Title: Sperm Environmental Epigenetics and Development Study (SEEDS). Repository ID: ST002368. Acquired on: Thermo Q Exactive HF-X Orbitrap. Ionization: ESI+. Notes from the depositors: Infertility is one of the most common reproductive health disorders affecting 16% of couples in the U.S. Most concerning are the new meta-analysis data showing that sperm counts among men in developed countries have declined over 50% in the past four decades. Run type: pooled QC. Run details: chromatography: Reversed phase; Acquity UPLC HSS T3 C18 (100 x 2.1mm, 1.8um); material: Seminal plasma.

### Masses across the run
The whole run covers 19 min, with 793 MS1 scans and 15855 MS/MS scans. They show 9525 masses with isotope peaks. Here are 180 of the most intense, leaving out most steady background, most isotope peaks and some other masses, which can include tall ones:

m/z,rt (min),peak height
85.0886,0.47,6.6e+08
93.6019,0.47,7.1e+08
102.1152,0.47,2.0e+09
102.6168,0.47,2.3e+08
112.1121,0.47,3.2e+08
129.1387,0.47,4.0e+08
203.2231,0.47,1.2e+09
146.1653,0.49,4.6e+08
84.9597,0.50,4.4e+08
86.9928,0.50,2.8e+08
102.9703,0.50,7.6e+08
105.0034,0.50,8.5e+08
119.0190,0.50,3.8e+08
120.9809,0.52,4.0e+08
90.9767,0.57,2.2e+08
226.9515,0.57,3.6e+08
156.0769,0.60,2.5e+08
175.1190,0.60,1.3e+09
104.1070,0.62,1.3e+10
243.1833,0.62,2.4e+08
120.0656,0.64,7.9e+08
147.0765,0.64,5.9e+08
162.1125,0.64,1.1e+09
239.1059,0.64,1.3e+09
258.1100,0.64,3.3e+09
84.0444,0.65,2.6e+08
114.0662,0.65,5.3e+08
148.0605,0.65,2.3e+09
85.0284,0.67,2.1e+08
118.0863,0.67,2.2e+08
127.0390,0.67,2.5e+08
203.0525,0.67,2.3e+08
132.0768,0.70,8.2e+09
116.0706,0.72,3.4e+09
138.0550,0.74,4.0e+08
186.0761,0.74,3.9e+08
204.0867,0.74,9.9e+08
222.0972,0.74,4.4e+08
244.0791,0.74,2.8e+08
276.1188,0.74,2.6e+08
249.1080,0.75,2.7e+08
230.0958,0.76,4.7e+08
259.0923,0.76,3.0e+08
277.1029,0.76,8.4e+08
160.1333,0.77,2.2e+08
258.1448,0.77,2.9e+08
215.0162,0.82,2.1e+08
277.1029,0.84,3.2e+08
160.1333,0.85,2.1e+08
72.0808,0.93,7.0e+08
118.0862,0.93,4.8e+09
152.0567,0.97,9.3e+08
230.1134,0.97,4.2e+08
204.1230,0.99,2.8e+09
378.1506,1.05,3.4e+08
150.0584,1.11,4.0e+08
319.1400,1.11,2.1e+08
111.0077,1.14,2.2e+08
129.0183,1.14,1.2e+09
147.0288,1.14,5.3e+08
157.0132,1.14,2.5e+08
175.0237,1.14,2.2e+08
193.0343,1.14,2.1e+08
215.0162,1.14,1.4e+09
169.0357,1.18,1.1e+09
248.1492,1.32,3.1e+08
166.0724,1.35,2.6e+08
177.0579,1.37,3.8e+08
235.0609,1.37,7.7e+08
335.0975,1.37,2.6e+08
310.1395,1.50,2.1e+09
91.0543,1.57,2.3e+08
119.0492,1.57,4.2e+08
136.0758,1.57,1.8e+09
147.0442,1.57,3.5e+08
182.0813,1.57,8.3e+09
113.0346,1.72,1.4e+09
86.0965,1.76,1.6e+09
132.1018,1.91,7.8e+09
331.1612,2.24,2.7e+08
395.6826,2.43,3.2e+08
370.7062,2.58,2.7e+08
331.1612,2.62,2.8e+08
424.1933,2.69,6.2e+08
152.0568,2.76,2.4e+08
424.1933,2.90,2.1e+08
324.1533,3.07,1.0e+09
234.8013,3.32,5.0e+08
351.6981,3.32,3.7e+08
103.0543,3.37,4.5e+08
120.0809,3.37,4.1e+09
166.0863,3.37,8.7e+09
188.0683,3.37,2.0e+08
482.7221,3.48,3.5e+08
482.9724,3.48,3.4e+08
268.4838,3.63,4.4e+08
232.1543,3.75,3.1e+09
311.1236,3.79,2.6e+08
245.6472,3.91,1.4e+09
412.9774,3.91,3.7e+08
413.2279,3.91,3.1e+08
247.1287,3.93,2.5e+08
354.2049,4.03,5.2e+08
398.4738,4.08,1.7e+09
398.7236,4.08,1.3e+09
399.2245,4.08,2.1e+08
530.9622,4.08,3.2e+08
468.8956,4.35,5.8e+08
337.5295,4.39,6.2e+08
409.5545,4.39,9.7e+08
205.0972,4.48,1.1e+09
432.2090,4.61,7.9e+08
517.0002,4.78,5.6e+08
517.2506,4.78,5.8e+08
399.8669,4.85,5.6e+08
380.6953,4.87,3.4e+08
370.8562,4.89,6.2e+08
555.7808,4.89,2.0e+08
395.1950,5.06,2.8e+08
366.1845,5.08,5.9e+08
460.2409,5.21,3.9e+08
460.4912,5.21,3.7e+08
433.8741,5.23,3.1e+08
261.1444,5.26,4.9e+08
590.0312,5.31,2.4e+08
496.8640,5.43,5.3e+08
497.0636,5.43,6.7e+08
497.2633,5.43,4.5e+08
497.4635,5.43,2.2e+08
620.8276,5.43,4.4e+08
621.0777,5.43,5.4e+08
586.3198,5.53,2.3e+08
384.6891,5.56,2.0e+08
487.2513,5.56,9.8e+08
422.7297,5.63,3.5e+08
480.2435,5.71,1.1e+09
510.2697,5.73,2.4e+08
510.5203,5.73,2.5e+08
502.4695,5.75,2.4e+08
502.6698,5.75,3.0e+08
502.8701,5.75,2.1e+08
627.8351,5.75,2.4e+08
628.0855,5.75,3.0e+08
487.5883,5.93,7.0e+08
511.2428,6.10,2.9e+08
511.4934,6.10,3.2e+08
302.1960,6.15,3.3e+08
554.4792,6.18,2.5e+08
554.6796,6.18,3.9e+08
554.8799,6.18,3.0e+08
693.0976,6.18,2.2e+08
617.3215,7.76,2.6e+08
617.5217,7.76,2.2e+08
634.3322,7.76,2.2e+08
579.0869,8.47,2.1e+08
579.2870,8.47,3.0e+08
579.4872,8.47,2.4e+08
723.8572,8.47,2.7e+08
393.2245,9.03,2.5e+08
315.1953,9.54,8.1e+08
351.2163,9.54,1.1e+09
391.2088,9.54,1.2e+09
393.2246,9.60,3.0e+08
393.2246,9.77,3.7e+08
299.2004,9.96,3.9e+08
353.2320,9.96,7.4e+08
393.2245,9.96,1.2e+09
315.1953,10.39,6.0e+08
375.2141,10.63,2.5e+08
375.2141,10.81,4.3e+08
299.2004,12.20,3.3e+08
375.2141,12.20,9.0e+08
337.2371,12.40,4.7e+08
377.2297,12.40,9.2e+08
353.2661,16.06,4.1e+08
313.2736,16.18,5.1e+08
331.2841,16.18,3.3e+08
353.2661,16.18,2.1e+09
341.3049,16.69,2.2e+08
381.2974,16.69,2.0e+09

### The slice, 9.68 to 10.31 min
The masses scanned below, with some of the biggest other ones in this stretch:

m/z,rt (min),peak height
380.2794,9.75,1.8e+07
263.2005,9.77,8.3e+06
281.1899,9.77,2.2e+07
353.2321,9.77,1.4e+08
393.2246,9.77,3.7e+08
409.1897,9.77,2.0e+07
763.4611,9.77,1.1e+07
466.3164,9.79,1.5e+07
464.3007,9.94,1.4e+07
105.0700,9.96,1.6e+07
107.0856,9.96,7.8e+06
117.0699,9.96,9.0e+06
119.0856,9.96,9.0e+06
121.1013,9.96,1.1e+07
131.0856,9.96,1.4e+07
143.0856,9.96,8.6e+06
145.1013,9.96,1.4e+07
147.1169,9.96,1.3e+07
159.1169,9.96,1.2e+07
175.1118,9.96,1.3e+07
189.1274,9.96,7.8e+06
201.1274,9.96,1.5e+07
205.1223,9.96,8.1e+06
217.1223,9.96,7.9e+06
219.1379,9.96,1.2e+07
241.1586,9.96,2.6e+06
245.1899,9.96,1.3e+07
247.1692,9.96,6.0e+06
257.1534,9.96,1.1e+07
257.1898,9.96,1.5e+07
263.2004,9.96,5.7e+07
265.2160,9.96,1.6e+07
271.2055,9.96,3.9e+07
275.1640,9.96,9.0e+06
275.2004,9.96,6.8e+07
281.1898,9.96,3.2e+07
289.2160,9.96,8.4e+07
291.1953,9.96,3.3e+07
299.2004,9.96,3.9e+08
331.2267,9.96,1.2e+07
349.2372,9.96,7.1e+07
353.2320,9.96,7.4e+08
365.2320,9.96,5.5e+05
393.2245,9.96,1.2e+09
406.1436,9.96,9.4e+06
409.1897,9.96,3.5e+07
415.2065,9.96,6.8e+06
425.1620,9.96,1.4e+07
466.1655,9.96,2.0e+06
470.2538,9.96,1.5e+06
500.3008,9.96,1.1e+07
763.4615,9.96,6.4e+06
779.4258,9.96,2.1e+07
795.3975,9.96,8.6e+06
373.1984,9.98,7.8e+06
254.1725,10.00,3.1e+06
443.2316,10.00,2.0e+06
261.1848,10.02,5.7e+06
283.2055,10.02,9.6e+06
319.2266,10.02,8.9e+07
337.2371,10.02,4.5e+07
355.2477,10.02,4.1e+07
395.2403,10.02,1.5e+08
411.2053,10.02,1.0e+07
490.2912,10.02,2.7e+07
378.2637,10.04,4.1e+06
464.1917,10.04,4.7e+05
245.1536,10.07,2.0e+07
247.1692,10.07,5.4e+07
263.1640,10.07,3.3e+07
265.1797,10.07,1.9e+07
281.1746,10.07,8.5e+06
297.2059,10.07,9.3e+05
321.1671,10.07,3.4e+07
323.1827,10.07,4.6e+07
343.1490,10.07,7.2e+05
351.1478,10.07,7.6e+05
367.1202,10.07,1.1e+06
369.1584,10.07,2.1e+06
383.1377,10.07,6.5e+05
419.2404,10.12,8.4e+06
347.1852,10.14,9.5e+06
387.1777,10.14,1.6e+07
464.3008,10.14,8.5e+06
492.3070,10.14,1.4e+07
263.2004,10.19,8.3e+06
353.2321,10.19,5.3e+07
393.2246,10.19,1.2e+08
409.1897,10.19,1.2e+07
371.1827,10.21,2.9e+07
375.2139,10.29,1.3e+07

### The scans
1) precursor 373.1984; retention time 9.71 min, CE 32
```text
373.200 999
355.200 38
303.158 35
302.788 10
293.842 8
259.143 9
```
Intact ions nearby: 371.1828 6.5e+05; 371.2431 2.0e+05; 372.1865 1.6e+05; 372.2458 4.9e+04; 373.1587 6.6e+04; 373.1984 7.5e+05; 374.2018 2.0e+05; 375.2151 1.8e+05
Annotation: Ion formula probably C20H30NaO5+.

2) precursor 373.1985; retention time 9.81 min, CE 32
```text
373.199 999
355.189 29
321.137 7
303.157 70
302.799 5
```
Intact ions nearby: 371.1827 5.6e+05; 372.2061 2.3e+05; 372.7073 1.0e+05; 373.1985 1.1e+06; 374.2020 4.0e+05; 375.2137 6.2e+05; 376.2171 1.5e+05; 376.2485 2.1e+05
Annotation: Ion C20H30NaO5+, likely [M+Na]+ of C20H30O5; structure open.
Chance of each structure for C20H30O5 [M+Na]+: 0.21 C=CC1(C)CC(=O)C2(O)C(C)(O1)C(O)C=C1C(C)(C)CCC(O)C12C; 0.04 C=CC1(C)CC(=O)C2(O)C(C)(CC(=O)C3C(C)(C)CCC(O)C32C)O1 (in silico); 0.75 none of these
Assigned peaks: 303.157 C16H24NaO4+; 355.189 C20H28NaO4+; 373.199 precursor

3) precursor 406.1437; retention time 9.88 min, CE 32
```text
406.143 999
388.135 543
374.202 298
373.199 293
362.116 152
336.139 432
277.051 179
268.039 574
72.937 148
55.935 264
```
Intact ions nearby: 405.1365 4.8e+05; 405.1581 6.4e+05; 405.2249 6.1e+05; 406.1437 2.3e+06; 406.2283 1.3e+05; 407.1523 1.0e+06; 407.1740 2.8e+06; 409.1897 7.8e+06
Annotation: Probably not a sample metabolite as such: iron adduct ion, FeC17H33NO4Cl+.

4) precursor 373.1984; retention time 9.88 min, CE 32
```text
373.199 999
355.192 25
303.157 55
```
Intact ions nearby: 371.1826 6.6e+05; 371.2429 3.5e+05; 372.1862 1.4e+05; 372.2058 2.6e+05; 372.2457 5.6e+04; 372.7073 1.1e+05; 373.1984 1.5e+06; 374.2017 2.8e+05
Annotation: Ion C20H30NaO5+, likely [M+Na]+ of C20H30O5; structure open. Likely class: Prenol lipids.
Chance of each structure for C20H30O5 [M+Na]+: 0.18 C=CC1(C)CC(=O)C2(O)C(C)(O1)C(O)C=C1C(C)(C)CCC(O)C12C; 0.11 CC(C)=CCC(O)C1(O)C(O)=C(C(=O)C(C)C)C(=O)C1CC=C(C)C; 0.03 C=CC1(C)CC(=O)C2(O)C(C)(CC(=O)C3C(C)(C)CCC(O)C32C)O1 (in silico); 0.68 none of these
Assigned peaks: 303.157 C16H24NaO4+; 373.199 precursor

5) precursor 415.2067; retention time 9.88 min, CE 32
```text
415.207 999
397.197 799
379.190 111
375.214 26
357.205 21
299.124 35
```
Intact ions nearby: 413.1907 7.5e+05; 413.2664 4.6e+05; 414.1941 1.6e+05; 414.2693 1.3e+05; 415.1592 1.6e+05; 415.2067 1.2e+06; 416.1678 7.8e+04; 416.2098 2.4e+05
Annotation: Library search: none. Formula: undetermined. Precursor loses H2O to 397.197.

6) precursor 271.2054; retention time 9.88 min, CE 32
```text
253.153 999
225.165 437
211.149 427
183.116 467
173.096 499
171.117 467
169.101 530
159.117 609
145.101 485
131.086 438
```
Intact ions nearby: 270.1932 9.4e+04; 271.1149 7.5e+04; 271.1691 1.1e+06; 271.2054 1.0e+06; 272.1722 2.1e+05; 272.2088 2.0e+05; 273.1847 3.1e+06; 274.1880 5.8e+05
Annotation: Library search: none. Formula: undetermined. Precursor loses C2H6O to 225.165. Fragments with one fitting formula: 171.117 C13H15+, 169.101 C13H13+, 159.117 C12H15+, 145.101 C11H13+, 131.086 C10H11+. The spectrum may be mixed.

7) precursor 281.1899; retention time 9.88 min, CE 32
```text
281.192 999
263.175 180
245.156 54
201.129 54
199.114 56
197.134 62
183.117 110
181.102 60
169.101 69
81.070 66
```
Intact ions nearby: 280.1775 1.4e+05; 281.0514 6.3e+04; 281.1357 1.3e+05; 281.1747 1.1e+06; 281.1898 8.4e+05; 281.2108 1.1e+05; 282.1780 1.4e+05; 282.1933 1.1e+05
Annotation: Composition C20H25O+; not identified further. Another ion of the same compound would help confirm this. The spectrum may be mixed.
Assigned peaks: 81.070 C6H9+; 169.101 C13H13+; 183.117 C14H15+; 281.192 precursor

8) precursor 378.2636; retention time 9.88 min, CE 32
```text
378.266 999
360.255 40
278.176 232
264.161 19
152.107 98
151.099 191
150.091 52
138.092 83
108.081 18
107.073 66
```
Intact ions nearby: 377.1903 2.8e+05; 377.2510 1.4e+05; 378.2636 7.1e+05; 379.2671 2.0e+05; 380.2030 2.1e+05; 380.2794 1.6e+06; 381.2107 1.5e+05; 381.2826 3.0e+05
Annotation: Composition C22H36NO4+; not identified further.
Assigned peaks: 107.073 C7H9N+•; 108.081 C7H10N+; 138.092 C8H12NO+; 150.091 C9H12NO+; 151.099 C9H13NO+•; 152.107 C9H14NO+; 264.161 C15H22NO3+; 278.176 C16H24NO3+; 378.266 precursor

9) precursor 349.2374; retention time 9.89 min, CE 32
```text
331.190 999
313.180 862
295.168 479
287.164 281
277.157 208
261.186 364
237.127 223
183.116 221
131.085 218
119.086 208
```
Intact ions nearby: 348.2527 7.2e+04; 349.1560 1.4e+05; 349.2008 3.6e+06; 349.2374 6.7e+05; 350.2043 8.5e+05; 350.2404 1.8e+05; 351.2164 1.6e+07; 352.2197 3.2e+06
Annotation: Ion formula probably C21H33O4+. The spectrum may be mixed.

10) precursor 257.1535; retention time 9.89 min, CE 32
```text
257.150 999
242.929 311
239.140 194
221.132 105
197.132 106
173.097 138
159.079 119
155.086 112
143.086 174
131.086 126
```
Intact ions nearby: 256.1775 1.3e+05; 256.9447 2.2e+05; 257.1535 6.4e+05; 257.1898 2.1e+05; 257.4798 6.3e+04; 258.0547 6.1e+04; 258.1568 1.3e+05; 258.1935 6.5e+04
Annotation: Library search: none. Formula: undetermined. Precursor loses 2 H2O to 221.132, C2H4O2 to 197.132. Fragments with one fitting formula: 155.086 C12H11+, 143.086 C11H11+, 131.086 C10H11+.

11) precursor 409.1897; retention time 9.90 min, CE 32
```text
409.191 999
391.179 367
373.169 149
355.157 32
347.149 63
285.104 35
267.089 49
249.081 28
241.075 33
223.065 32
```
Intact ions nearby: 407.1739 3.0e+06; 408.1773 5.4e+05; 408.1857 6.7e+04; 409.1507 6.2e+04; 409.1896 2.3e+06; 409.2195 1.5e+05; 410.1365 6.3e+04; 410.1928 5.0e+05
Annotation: Reads as metal adduct ion.

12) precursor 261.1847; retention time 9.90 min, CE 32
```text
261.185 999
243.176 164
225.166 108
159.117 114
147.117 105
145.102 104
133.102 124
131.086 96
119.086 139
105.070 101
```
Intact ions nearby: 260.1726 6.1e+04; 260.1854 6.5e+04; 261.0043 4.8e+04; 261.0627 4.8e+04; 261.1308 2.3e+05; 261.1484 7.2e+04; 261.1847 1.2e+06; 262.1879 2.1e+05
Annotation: Composition C17H25O2+; not identified further.
Assigned peaks: 105.070 C8H9+; 119.086 C9H11+; 131.086 C10H11+; 133.102 C10H13+; 145.102 C11H13+; 147.117 C11H15+; 159.117 C12H15+; 261.185 precursor

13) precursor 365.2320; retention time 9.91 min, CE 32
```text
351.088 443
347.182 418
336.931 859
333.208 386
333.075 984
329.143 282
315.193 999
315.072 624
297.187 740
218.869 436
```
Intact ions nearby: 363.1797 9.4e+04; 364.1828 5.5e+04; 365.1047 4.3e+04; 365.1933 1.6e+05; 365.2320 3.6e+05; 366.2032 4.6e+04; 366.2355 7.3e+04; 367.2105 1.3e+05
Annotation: Ion formula probably C21H33O5+.

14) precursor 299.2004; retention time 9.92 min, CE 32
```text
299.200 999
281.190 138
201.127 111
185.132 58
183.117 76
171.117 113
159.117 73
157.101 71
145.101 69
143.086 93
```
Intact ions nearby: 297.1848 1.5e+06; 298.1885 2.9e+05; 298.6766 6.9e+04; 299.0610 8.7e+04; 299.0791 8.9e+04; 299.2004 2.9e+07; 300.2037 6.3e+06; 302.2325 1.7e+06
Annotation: Composition C20H27O2+; not identified further.
Assigned peaks: 143.086 C11H11+; 145.101 C11H13+; 157.101 C12H13+; 159.117 C12H15+; 171.117 C13H15+; 183.117 C14H15+; 185.132 C14H17+; 201.127 C14H17O+; 281.190 C20H25O+; 299.200 precursor

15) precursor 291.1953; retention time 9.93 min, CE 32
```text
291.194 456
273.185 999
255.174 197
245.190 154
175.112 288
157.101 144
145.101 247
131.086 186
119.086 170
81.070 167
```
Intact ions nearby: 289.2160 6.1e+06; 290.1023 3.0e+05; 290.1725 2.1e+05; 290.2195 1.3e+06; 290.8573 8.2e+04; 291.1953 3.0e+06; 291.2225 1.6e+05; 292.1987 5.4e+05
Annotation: Composition C18H27O3+; not identified further.
Assigned peaks: 81.070 C6H9+; 119.086 C9H11+; 131.086 C10H11+; 145.101 C11H13+; 157.101 C12H13+; 175.112 C12H15O+; 245.190 C17H25O+; 255.174 C18H23O+; 273.185 C18H25O2+; 291.194 precursor

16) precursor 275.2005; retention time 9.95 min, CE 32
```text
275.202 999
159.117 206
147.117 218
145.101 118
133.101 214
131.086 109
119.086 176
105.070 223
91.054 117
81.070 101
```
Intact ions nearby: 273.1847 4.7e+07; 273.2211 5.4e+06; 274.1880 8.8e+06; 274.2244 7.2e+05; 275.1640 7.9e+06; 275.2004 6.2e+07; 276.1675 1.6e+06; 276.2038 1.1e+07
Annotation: Composition C18H27O2+; not identified further. Likely class: Fatty Acyls.
Assigned peaks: 81.070 C6H9+; 91.054 C7H7+; 105.070 C8H9+; 119.086 C9H11+; 131.086 C10H11+; 133.101 C10H13+; 145.101 C11H13+; 147.117 C11H15+; 159.117 C12H15+; 275.202 precursor

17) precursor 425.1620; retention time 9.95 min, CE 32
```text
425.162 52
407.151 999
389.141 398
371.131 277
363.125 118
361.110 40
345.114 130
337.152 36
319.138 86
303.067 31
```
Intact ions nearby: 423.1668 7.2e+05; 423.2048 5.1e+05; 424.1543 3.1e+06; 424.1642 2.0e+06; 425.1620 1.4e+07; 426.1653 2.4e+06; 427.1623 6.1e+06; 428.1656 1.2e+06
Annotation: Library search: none. Formula: undetermined. Precursor loses H2O to 407.151, 2 H2O to 389.141, 3 H2O to 371.131.

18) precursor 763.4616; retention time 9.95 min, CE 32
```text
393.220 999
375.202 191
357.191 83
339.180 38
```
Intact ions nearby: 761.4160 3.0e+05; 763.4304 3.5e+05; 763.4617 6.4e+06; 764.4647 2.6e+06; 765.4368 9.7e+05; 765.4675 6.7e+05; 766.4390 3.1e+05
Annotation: Composition C40H68NaO12+; not identified further. A better scan would help confirm this.
Assigned peaks: 357.191 C18H29O7+; 375.202 C18H31O8+

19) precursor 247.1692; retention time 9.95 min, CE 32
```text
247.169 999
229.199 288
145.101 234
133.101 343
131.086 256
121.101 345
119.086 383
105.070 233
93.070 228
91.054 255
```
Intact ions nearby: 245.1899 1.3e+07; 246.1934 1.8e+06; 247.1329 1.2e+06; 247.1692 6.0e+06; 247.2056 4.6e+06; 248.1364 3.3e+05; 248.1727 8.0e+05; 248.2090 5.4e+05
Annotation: Composition C16H23O2+; not identified further.
Assigned peaks: 91.054 C7H7+; 93.070 C7H9+; 105.070 C8H9+; 119.086 C9H11+; 121.101 C9H13+; 131.086 C10H11+; 133.101 C10H13+; 145.101 C11H13+; 247.169 precursor

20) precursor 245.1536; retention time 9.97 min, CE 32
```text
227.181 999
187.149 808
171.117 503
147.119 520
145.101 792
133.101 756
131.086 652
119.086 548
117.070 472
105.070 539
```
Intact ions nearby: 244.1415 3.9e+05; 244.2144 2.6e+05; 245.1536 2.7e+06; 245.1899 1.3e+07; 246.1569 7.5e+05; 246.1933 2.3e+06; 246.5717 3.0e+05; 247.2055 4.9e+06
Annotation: Composition C16H21O2+; not identified further. The spectrum may be mixed.
Assigned peaks: 105.070 C8H9+; 117.070 C9H9+; 119.086 C9H11+; 131.086 C10H11+; 133.101 C10H13+; 145.101 C11H13+; 171.117 C13H15+; 187.149 C14H19+

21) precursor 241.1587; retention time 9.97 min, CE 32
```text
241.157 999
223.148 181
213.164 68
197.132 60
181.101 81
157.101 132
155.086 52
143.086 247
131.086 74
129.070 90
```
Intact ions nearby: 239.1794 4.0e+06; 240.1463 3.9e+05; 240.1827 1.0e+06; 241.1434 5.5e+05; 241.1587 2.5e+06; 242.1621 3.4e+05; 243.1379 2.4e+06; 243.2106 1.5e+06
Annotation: Composition C17H21O+; not identified further.
Assigned peaks: 129.070 C10H9+; 131.086 C10H11+; 143.086 C11H11+; 155.086 C12H11+; 157.101 C12H13+; 181.101 C14H13+; 197.132 C15H17+; 213.164 C16H21+; 223.148 C17H19+; 241.157 precursor

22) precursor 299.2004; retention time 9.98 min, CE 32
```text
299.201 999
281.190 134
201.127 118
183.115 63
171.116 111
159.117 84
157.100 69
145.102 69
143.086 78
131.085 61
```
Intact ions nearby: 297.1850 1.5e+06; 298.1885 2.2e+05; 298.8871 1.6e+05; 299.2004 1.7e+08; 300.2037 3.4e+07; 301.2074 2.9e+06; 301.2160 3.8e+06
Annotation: Composition C20H27O2+; not identified further.
Chance of each structure for C20H30O4 [M+H-2H2O]+: 0.12 Prostaglandin J2, CCCCCC(O)C=CC1C(=O)C=CC1CC=CCCCC(=O)O; 0.88 none of these
Assigned peaks: 131.085 C10H11+; 143.086 C11H11+; 145.102 C11H13+; 157.100 C12H13+; 159.117 C12H15+; 171.116 C13H15+; 201.127 C14H17O+; 281.190 C20H25O+; 299.201 precursor

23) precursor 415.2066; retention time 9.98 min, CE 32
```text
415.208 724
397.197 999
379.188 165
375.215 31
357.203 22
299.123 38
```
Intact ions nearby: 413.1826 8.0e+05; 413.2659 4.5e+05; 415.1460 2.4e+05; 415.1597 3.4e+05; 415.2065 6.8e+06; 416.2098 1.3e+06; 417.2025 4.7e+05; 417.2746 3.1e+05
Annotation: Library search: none. Formula: undetermined. Precursor loses H2O to 397.197.

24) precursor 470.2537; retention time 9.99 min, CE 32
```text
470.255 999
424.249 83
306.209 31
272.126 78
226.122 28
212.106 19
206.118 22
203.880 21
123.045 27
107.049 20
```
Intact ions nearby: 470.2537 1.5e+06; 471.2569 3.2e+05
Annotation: Ion C27H36NO6+, likely [M+H]+ of C27H35NO6; structure open.
Assigned peaks: 107.049 C7H7O+; 123.045 C7H7O2+; 206.118 C12H16NO2+; 212.106 C14H14NO+; 226.122 C15H16NO+; 272.126 C13H20O6+•; 424.249 C26H34NO4+; 470.255 precursor

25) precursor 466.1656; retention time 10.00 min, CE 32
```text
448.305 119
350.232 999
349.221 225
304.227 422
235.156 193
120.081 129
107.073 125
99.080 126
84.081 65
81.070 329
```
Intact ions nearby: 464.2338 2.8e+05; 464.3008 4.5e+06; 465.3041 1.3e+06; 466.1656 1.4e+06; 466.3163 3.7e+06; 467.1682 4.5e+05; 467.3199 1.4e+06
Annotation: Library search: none. Formula: undetermined. Fragments with one fitting formula: 120.081 C8H10N+, 99.080 C6H11O+, 84.081 C5H10N+, 81.070 C6H9+. The spectrum may be mixed.

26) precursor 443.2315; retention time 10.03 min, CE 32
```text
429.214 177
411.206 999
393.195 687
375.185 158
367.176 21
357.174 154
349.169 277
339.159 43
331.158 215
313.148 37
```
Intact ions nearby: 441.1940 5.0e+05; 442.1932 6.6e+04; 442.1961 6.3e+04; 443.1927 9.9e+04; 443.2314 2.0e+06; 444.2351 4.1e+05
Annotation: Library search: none. Tentative formulas, best first: C19H39O9S+, score 0.13. Precursor loses CH4O to 411.206.

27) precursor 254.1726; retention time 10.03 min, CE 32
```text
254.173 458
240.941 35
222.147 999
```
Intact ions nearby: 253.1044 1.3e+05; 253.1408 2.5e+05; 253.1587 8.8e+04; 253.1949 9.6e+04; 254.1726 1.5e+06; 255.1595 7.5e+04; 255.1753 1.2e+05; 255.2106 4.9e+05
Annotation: Ion formula probably C12H25NNaO3+.
Assigned peaks: 222.147 C11H21NNaO2+; 254.173 precursor

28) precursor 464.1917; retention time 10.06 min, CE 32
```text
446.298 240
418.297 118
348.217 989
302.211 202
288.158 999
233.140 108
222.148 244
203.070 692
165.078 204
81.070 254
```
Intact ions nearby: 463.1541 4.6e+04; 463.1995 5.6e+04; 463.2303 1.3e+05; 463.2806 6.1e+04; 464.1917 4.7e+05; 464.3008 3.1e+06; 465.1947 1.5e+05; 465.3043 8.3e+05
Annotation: Ion C23H30NO9+, likely [M+H]+ of C23H29NO9; structure open. The spectrum may be mixed.
Chance of each structure for C23H29NO9 [M+H]+: 0.16 COc1cc(C=CC=CC(=O)N2CCCCC2)ccc1OC1OC(C(=O)O)C(O)C(O)C1O (in silico); 0.84 none of these
Assigned peaks: 81.070 C6H9+; 165.078 C9H11NO2+•; 203.070 C12H11O3+; 222.148 C13H20NO2+; 233.140 C11H21O5+; 302.211 C19H28NO2+; 348.217 C20H30NO4+

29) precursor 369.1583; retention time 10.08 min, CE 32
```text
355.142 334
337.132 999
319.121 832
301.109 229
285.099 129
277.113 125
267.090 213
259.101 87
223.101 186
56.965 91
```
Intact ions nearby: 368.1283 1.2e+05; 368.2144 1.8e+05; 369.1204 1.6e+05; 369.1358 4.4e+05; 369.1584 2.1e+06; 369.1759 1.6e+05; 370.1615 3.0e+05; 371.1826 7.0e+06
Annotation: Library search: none. Formula: undetermined. Precursor loses CH4O to 337.132, C6H10O4 to 223.101.

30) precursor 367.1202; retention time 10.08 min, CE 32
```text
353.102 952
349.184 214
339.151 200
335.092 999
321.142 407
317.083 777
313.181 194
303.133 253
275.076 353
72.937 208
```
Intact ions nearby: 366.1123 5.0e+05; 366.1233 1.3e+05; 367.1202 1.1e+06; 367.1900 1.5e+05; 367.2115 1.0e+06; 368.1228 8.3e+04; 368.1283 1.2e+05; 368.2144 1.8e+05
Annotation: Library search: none. Formula: undetermined. The spectrum may be mixed.

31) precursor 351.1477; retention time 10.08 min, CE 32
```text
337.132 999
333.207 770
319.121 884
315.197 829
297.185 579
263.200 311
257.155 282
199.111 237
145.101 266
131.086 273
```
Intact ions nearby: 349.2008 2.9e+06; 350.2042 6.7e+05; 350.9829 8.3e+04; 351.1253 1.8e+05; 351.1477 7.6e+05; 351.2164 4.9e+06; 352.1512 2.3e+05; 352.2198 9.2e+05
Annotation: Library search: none. Formula: undetermined. Precursor loses CH4O to 319.121. Fragments with one fitting formula: 131.086 C10H11+. The spectrum may be mixed.

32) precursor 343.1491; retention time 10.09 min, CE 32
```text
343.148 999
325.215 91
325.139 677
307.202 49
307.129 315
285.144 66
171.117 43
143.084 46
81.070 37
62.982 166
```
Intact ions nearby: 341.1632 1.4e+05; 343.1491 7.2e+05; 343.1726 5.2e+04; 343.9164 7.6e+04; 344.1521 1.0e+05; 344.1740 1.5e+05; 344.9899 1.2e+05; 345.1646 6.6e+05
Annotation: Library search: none. Formula: undetermined. Precursor loses H2O to 325.139, 2 H2O to 307.129. Fragments with one fitting formula: 171.117 C13H15+, 81.070 C6H9+.

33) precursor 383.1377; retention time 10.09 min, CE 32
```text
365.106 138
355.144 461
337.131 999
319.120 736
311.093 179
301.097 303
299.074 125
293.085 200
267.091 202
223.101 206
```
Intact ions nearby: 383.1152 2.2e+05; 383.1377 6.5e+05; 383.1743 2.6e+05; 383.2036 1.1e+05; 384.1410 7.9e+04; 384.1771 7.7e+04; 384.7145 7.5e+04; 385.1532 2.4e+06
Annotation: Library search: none. Formula: undetermined. Precursor loses CO to 355.144, CH2O2 to 337.131.

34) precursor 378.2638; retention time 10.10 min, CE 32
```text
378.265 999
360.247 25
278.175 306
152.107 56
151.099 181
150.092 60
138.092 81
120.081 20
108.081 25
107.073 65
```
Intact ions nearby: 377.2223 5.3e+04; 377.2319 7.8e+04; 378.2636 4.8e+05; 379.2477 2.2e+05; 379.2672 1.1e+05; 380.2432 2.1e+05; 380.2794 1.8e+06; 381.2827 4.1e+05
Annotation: Composition C22H36NO4+; not identified further.
Assigned peaks: 107.073 C7H9N+•; 108.081 C7H10N+; 120.081 C8H10N+; 138.092 C8H12NO+; 150.092 C9H12NO+; 151.099 C9H13NO+•; 152.107 C9H14NO+; 278.175 C16H24NO3+; 378.265 precursor

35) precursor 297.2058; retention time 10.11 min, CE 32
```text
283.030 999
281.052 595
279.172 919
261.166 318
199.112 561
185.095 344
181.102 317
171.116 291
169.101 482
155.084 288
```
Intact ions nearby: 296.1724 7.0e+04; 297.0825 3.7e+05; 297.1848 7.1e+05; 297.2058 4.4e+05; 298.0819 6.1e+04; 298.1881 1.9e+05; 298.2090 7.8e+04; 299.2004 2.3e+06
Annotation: Composition C17H29O4+; not identified further. A better scan would help confirm this. The spectrum may be mixed.

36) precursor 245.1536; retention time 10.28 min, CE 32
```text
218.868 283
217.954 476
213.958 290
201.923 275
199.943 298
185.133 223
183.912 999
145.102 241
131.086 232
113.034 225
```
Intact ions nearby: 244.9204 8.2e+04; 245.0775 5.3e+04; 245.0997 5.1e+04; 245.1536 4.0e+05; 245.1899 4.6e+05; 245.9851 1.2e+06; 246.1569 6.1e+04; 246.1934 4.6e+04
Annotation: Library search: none. Formula: undetermined. Fragments with one fitting formula: 145.102 C11H13+, 131.086 C10H11+. The spectrum may be mixed.

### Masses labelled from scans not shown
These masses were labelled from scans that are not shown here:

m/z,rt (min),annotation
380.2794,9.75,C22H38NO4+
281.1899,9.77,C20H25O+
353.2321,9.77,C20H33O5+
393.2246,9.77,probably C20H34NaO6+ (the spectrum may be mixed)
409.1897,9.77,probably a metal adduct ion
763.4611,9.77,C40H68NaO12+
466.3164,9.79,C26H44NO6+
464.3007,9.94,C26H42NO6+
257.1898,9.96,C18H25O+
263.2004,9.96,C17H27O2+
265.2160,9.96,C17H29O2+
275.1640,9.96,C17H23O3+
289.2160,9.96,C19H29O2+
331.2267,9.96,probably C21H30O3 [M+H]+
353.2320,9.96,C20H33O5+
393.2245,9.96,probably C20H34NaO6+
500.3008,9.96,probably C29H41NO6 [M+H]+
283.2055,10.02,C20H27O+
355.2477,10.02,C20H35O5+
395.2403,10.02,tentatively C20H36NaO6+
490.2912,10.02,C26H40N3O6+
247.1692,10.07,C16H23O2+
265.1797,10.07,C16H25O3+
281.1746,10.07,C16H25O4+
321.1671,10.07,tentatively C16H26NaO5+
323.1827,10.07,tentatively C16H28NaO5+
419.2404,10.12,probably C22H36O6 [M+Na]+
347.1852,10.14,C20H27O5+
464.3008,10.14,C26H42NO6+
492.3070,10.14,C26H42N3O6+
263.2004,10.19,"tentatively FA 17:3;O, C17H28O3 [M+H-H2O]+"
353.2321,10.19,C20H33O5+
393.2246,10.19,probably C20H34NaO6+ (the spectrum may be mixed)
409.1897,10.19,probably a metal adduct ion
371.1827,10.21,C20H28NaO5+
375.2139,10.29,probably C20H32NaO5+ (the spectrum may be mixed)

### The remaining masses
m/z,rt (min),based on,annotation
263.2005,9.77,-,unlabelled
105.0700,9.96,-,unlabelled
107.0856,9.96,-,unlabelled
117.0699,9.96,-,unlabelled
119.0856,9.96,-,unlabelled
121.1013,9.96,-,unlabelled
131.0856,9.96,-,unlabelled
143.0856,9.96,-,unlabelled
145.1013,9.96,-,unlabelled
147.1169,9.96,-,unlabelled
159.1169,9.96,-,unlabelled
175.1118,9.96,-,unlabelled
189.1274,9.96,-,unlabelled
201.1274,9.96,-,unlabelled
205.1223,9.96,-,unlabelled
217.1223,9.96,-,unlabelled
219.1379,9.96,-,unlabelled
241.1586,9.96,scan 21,C17H21O+
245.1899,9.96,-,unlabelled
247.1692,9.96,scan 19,C16H23O2+
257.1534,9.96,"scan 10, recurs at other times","unlabelled (perhaps background, or a peak's tail)"
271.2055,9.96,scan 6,unlabelled
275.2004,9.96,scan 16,C18H27O2+
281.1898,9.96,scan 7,probably C20H25O+ (the spectrum may be mixed)
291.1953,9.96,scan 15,C18H27O3+
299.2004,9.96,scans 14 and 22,C20H27O2+
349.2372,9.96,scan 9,tentatively C21H33O4+ (the spectrum may be mixed)
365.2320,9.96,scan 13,tentatively C21H33O5+
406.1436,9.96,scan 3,probably an iron adduct ion
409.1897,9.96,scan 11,probably a metal adduct ion
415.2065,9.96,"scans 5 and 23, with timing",probably [M+2Na-H]+ of the molecule that gives 393.2245 (C20H34O6)
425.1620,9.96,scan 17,unlabelled
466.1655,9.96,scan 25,unlabelled
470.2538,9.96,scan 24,probably C27H35NO6 [M+H]+
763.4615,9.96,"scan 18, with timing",probably [2M+Na]+ of the molecule that gives 393.2245 (C20H34O6)
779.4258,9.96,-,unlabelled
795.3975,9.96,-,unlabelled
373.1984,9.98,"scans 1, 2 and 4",probably C20H30O5 [M+Na]+
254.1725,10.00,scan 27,tentatively C12H25NNaO3+
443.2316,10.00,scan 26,unlabelled
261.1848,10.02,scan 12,C17H25O2+
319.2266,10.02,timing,probably [M+H-2H2O]+ of the molecule that gives 355.2477 (C20H34O5)
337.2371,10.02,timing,probably [M+H-H2O]+ of the molecule that gives 355.2477 (C20H34O5)
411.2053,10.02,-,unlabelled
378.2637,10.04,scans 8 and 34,C22H36NO4+
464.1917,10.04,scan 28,probably C23H29NO9 [M+H]+ (the spectrum may be mixed)
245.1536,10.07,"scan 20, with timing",probably [M+H-2H2O]+ of the molecule that gives 281.1746 (C16H24O4)
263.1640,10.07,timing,probably [M+H-H2O]+ of the molecule that gives 281.1746 (C16H24O4)
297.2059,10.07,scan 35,probably C17H29O4+ (the spectrum may be mixed)
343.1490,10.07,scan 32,unlabelled
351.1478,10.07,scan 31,unlabelled
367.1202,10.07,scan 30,unlabelled
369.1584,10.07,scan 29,unlabelled
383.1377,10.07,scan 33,unlabelled
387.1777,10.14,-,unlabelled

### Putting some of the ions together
- At 9.96 min, 3 masses probably come from one molecule, C20H34O6: 393.2245 [M+Na]+, 415.2065 [M+2Na-H]+ and 763.4615 [2M+Na]+.
- At 10.02 min, 3 masses probably come from one molecule, C20H34O5: 355.2477 [M+H]+, 337.2371 [M+H-H2O]+ and 319.2266 [M+H-2H2O]+.
- At 10.07 min, 3 masses probably come from one molecule, C16H24O4: 281.1746 [M+H]+, 263.1640 [M+H-H2O]+ and 245.1536 [M+H-2H2O]+.